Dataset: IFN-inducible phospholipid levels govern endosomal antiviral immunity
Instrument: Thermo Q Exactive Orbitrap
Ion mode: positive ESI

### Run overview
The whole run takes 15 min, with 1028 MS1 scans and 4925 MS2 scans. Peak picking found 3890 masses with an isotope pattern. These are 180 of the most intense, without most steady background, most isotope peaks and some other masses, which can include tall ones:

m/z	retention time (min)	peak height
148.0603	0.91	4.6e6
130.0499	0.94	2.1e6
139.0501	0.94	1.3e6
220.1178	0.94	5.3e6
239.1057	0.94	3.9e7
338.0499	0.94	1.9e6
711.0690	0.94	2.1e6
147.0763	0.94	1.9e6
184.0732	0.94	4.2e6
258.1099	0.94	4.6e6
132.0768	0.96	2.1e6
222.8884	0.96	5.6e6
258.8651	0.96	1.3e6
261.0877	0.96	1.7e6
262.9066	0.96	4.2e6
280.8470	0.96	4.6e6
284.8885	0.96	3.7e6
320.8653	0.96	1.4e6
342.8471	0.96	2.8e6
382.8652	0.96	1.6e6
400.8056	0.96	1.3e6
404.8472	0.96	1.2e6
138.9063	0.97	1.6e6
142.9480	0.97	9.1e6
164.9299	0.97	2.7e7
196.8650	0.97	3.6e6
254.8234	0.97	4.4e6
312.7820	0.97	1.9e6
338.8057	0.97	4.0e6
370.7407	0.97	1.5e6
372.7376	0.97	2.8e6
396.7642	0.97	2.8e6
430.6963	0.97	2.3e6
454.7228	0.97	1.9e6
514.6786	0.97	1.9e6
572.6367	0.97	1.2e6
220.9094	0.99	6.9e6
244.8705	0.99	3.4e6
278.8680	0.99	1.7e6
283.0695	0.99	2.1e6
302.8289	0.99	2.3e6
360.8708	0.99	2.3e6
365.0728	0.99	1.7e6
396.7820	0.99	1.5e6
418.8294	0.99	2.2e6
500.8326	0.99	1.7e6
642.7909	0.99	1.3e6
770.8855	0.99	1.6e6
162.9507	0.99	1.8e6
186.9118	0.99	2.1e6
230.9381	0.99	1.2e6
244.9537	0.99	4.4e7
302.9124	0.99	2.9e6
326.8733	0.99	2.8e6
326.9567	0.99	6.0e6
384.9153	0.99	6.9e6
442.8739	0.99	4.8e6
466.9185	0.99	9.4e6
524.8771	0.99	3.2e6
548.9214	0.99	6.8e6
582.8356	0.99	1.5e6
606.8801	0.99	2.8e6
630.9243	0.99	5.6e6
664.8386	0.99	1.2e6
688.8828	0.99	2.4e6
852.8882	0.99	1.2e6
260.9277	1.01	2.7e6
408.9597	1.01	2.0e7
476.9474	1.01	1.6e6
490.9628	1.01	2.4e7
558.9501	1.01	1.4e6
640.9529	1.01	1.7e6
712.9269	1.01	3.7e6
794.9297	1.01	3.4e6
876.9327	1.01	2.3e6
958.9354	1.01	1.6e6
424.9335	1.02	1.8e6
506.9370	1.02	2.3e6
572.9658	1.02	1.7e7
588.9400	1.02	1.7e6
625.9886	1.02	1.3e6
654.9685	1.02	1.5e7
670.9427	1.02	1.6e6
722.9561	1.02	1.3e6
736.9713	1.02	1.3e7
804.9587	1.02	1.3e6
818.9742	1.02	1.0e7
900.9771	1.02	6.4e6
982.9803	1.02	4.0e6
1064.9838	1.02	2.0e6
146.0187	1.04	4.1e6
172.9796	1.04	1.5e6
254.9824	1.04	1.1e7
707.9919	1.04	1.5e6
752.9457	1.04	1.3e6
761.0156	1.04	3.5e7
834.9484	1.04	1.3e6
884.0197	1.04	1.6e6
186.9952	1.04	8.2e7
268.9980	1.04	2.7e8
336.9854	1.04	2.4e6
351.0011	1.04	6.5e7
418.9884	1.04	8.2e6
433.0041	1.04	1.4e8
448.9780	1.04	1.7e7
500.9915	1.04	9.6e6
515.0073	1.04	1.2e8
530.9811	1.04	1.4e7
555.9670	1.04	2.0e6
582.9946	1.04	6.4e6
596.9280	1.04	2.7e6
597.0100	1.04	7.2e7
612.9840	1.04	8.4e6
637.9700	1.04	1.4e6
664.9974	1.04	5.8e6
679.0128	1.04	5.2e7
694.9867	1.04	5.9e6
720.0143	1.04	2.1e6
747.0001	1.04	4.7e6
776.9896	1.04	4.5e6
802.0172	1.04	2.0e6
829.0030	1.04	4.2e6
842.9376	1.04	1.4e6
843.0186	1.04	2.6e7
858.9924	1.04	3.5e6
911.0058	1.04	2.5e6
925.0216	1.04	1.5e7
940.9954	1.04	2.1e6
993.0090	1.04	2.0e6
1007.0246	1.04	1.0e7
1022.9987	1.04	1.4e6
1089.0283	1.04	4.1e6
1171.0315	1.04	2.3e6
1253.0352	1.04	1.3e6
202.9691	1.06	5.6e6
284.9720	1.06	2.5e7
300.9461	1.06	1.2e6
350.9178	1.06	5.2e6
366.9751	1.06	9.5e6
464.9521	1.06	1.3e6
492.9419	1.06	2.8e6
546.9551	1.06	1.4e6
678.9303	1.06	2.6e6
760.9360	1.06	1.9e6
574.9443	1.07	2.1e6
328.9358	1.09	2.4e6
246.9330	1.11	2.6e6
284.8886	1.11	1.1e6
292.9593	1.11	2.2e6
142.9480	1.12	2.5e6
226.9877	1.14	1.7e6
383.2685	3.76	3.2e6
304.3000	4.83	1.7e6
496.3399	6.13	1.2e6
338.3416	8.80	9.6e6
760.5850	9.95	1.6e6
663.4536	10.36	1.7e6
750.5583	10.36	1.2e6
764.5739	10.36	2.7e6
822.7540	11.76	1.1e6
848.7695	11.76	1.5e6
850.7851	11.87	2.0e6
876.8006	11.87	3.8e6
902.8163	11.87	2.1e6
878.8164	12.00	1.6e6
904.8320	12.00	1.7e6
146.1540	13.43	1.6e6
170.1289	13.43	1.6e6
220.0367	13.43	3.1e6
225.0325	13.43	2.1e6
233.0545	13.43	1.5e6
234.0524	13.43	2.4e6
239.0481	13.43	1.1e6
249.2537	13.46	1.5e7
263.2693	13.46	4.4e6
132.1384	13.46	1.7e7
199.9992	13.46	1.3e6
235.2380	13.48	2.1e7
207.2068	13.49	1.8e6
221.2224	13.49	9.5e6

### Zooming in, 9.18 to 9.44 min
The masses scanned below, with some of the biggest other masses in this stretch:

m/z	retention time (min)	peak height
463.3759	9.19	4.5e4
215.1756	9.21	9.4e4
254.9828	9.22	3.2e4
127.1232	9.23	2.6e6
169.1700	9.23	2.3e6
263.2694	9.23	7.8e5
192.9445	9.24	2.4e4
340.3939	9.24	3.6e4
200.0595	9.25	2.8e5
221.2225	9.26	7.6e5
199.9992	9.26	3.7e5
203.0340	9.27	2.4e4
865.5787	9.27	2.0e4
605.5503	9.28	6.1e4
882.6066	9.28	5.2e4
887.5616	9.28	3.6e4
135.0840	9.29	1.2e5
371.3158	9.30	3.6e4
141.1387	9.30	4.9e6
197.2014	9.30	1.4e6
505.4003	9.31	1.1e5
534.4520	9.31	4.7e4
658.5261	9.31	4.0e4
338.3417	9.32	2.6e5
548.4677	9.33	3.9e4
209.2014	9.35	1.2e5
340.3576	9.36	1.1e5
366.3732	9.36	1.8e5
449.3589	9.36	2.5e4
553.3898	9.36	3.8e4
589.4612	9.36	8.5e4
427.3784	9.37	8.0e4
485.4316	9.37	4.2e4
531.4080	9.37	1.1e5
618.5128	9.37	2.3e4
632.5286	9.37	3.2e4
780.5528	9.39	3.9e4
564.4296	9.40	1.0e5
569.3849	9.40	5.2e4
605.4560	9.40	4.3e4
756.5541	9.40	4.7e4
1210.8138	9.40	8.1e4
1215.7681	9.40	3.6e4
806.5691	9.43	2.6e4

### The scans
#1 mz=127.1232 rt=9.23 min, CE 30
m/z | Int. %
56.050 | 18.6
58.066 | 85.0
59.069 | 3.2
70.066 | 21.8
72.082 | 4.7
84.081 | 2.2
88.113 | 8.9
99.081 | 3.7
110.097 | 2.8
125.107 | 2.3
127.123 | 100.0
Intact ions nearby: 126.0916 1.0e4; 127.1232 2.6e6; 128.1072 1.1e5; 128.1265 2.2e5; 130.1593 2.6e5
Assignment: C7H15N2+; most likely C7H14N2 as [M+H]+. No structure assigned. Estimated probability 0.71.
Annotated peaks: 56.050 C3H6N+ | 58.066 C3H8N+ | 70.066 C4H8N+ | 72.082 C4H10N+ | 88.113 C5H14N+ | 127.123 C7H15N2+ precursor

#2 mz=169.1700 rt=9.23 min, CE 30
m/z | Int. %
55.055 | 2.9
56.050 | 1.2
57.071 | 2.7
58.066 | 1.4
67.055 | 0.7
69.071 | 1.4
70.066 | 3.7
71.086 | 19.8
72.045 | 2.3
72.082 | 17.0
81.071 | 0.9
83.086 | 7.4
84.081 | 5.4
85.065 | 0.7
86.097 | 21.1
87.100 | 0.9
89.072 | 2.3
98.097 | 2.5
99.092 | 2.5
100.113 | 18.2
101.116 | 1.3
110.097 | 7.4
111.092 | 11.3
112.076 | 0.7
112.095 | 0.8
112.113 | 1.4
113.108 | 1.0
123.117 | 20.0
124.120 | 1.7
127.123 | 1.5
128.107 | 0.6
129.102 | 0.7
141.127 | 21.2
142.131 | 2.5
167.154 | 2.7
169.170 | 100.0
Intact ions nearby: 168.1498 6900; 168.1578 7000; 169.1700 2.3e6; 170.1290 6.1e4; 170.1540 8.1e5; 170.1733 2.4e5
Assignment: Ion formula probably C10H21N2+. Estimated probability 0.56.
Annotated peaks: 55.055 C4H7+ | 56.050 C3H6N+ | 57.071 C4H9+ | 58.066 C3H8N+ | 69.071 C5H9+ | 70.066 C4H8N+ | 71.086 C5H11+ | 72.082 C4H10N+ | 81.071 C6H9+ | 83.086 C6H11+ | 84.081 C5H10N+ | 86.097 C5H12N+ | 98.097 C6H12N+ | 99.092 C5H11N2+ | 100.113 C6H14N+ | 110.097 C7H12N+ | 111.092 C6H11N2+ | 112.113 C7H14N+ | 113.108 C6H13N2+ | 123.117 C9H15+ | 127.123 C7H15N2+ | 169.170 C10H21N2+ precursor

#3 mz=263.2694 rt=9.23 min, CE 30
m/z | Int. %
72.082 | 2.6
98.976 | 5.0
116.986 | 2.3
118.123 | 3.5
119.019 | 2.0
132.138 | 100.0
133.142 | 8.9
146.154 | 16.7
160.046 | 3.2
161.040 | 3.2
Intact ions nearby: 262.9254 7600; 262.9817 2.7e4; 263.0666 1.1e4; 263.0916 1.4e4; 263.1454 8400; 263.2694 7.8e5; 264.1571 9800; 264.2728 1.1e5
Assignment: C14H35N2O2+; most likely C7H17NO as [2M+H]+. No structure assigned. Estimated probability 0.73. Class: Organonitrogen compounds. This ion alone may not settle the call.
Annotated peaks: 132.138 C7H18NO+ | 146.154 C8H20NO+

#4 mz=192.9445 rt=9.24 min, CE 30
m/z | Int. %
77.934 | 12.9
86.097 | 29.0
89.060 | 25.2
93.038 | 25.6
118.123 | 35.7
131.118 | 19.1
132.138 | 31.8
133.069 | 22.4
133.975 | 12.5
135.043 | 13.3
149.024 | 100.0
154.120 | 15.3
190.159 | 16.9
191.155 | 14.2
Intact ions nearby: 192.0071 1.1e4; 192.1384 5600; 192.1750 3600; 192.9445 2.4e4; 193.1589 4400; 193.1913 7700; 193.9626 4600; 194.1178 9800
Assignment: Formula: undetermined. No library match.

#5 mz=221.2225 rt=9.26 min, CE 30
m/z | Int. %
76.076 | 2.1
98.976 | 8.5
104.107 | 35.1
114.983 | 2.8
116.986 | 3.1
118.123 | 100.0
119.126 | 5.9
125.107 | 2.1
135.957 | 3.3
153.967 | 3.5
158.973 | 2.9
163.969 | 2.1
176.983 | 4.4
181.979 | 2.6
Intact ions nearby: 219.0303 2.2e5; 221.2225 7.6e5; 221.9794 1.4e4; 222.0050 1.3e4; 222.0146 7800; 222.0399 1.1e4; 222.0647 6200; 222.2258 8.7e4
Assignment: By mass alone: 118.123 C6H16NO+, 104.107 C5H14NO+. Formula: undetermined. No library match.

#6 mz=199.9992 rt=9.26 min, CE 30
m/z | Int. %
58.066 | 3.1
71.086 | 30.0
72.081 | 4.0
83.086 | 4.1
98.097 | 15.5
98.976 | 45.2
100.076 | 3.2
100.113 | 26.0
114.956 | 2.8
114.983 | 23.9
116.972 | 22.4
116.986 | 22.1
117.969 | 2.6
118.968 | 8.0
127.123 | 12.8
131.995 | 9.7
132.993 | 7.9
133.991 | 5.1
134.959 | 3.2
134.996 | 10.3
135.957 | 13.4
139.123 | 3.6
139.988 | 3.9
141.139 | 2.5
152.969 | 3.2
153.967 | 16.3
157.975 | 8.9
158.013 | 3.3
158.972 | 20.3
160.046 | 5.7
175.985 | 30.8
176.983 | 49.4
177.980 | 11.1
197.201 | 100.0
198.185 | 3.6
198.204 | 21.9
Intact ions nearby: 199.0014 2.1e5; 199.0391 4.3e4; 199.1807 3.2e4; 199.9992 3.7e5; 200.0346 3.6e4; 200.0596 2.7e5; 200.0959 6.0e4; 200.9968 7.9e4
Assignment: Formula: undetermined. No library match. The spectrum may be mixed.

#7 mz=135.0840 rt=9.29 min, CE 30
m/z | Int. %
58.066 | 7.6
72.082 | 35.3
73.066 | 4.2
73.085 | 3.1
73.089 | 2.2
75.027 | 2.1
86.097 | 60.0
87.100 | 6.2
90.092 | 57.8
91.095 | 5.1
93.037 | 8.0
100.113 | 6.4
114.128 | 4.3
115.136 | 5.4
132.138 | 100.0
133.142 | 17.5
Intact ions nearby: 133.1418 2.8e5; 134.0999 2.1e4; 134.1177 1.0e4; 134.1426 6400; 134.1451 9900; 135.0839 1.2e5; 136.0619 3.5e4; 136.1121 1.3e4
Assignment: By mass alone: 72.082 C4H10N+. Formula: undetermined. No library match.

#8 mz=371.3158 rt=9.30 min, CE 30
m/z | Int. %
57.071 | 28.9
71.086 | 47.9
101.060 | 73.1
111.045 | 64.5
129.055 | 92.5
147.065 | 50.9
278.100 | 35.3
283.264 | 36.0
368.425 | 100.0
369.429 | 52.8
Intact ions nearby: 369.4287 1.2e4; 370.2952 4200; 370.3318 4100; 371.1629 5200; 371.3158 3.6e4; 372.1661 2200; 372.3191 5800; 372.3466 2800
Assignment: The ion is C22H43O4+. Estimated probability 1.00. Class: Fatty Acyls.
Annotated peaks: 57.071 C4H9+ | 71.086 C5H11+ | 101.060 C5H9O2+ | 111.045 C6H7O2+ | 129.055 C6H9O3+ | 283.264 C18H35O2+

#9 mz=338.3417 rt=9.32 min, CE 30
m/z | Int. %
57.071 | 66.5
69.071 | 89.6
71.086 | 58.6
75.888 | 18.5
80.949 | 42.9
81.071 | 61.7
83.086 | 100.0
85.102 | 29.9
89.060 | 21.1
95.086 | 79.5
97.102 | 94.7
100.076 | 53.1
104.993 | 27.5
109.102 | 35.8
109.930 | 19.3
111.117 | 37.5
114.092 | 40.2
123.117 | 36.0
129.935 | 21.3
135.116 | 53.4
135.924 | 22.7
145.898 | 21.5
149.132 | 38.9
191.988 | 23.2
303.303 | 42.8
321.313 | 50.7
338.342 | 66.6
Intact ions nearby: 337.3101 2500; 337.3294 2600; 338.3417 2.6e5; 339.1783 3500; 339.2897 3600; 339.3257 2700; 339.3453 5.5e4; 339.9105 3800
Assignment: Likely the lipid FA 22:1 amide (C22H43NO, [M+H]+). Estimated probability 0.80.
Annotated peaks: 57.071 C4H9+ | 69.071 C5H9+ | 71.086 C5H11+ | 81.071 C6H9+ | 83.086 C6H11+ | 85.102 C6H13+ | 95.086 C7H11+ | 97.102 C7H13+ | 100.076 C5H10NO+ | 109.102 C8H13+ | 111.117 C8H15+ | 114.092 C6H12NO+ | 123.117 C9H15+ | 149.132 C11H17+ | 338.342 C22H44NO+ precursor

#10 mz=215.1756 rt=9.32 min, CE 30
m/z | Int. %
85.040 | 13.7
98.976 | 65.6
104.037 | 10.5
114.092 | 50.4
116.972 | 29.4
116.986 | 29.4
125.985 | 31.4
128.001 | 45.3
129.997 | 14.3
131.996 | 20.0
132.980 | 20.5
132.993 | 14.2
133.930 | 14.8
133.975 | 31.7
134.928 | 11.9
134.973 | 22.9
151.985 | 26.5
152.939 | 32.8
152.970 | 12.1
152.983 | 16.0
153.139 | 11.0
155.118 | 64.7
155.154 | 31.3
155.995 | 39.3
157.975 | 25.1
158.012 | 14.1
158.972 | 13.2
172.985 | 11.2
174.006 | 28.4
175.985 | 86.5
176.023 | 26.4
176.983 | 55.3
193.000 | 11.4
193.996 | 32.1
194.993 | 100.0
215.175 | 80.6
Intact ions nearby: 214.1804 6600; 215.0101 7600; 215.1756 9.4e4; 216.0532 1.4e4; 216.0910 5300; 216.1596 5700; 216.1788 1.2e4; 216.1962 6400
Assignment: Ion formula probably C11H23N2O2+. This spectrum alone may not be enough to confirm it. Much of the strong signal is not assigned to this ion.

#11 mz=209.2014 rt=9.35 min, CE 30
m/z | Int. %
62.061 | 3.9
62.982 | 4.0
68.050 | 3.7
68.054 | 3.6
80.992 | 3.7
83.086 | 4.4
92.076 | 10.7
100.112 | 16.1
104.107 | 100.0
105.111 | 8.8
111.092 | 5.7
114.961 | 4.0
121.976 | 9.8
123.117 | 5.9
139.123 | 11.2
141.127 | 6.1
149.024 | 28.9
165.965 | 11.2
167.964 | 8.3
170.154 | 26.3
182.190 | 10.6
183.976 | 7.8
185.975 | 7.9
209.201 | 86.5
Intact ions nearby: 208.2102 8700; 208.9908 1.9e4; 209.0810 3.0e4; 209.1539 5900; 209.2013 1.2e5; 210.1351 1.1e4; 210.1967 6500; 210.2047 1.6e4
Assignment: Ion formula probably C13H25N2+. This spectrum alone may not be enough to confirm it. Much of the strong signal is not assigned to this ion.

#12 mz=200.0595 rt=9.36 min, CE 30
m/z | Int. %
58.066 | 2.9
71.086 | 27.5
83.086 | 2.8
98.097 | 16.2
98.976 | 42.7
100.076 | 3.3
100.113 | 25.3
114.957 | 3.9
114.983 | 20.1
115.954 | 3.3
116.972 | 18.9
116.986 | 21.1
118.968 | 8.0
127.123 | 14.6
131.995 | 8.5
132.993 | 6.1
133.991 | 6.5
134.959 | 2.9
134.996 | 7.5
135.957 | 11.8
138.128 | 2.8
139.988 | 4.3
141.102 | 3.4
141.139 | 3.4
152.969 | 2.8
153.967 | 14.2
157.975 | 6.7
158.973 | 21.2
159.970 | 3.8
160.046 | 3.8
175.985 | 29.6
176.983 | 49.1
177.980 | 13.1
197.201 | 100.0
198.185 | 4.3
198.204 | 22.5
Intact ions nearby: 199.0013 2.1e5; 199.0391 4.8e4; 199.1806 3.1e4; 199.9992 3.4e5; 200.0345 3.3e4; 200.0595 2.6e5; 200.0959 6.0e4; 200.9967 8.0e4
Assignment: Formula: undetermined. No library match. The spectrum may be mixed.

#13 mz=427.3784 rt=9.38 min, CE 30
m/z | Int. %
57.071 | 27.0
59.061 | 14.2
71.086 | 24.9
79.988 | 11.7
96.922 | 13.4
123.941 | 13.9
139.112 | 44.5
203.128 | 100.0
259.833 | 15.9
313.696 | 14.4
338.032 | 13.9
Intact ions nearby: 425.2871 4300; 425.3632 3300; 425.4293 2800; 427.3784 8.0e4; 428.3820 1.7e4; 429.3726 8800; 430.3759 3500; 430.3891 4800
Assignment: C26H51O4+; most likely C26H50O4 as [M+H]+. No structure assigned. Estimated probability 0.94. Class: Fatty Acyls.
Annotated peaks: 57.071 C4H9+ | 71.086 C5H11+ | 139.112 C9H15O+ | 203.128 C10H19O4+

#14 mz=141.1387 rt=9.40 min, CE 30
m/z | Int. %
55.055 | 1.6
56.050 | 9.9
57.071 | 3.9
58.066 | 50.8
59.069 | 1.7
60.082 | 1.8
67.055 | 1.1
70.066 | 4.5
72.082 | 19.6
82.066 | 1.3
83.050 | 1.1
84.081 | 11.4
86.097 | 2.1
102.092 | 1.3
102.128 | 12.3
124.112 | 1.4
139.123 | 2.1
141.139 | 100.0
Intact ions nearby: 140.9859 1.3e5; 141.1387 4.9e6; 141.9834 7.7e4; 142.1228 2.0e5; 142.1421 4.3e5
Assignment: C8H17N2+; most likely C8H16N2 as [M+H]+. No structure assigned. Estimated probability 0.72.
Annotated peaks: 56.050 C3H6N+ | 57.071 C4H9+ | 58.066 C3H8N+ | 70.066 C4H8N+ | 72.082 C4H10N+ | 84.081 C5H10N+ | 86.097 C5H12N+ | 102.128 C6H16N+ | 141.139 C8H17N2+ precursor

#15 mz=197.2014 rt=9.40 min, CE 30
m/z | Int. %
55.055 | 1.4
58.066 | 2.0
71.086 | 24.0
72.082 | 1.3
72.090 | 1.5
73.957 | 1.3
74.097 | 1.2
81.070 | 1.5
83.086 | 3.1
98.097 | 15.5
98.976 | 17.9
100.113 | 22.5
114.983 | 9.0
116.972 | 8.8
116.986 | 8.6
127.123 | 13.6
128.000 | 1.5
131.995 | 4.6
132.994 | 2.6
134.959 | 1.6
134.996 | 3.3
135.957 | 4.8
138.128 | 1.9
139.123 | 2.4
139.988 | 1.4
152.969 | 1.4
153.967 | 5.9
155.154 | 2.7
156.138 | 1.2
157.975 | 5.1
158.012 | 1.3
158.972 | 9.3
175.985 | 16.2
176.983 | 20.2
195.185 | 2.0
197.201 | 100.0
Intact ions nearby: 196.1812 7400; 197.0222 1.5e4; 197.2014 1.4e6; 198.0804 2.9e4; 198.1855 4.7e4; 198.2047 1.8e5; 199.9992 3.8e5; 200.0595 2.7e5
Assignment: Ion formula probably C12H25N2+. This spectrum alone may not be enough to confirm it.

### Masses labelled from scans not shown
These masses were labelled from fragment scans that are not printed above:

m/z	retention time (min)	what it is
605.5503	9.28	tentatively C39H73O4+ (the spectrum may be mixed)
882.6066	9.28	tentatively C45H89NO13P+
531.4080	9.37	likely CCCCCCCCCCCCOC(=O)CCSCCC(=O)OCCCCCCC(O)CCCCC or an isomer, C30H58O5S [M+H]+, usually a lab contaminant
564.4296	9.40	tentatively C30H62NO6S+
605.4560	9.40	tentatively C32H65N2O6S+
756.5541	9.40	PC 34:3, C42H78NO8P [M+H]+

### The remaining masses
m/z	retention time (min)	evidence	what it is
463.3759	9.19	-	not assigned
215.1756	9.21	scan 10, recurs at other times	tentatively C11H23N2O2+ (the spectrum may be mixed) (perhaps background, or a peak's tail)
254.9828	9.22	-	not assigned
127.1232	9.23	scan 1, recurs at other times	probably C7H14N2 [M+H]+ (perhaps background, or a peak's tail)
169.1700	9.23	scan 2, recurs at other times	tentatively C10H21N2+ (perhaps background, or a peak's tail)
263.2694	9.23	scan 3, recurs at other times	probably C7H17NO [2M+H]+ (perhaps background, or a peak's tail)
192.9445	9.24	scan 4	not assigned
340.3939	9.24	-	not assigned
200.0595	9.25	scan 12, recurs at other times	not assigned (perhaps background, or a peak's tail)
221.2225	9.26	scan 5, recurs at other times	not assigned (perhaps background, or a peak's tail)
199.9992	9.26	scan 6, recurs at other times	not assigned (perhaps background, or a peak's tail)
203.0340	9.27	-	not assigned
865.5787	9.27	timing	probably [M+H]+ of the molecule that gives 882.6066 (tentatively C45H85O13P)
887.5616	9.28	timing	probably [M+Na]+ of the molecule that gives 882.6066 (tentatively C45H85O13P)
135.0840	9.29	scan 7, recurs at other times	not assigned (perhaps background, or a peak's tail)
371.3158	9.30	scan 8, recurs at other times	C22H43O4+ (perhaps background, or a peak's tail)
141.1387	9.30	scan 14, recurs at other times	probably C8H16N2 [M+H]+ (perhaps background, or a peak's tail)
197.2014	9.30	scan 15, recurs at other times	tentatively C12H25N2+ (perhaps background, or a peak's tail)
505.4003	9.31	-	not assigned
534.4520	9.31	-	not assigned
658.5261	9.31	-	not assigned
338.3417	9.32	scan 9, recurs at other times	likely FA 22:1 amide, C22H43NO [M+H]+, usually a lab contaminant (perhaps background, or a peak's tail)
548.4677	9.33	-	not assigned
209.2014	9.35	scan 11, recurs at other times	tentatively C13H25N2+ (the spectrum may be mixed) (perhaps background, or a peak's tail)
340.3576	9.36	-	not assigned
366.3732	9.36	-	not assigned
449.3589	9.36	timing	probably [M+Na]+ of the molecule that gives 427.3784 (C26H50O4)
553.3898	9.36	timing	probably [M+Na]+ of the molecule that gives 531.4080 (likely CCCCCCCCCCCCOC(=O)CCSCCC(=O)OCCCCCCC(O)CCCCC or an isomer), usually a lab contaminant
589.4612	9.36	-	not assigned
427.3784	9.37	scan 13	probably C26H50O4 [M+H]+
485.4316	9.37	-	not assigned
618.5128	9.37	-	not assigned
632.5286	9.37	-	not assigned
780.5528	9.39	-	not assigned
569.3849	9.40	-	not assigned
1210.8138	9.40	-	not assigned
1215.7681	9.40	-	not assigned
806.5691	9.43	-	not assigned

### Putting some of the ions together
- At 9.28 min, 3 masses probably come from one molecule, C45H85O13P: 882.6066 [M+NH4]+, 865.5787 [M+H]+ and 887.5616 [M+Na]+.
- At 9.37 min, 2 masses probably come from one molecule, likely CCCCCCCCCCCCOC(=O)CCSCCC(=O)OCCCCCCC(O)CCCCC or an isomer (C30H58O5S), usually a lab contaminant: 531.4080 [M+H]+ and 553.3898 [M+Na]+.
- At 9.37 min, 2 masses probably come from one molecule, C26H50O4: 427.3784 [M+H]+ and 449.3589 [M+Na]+.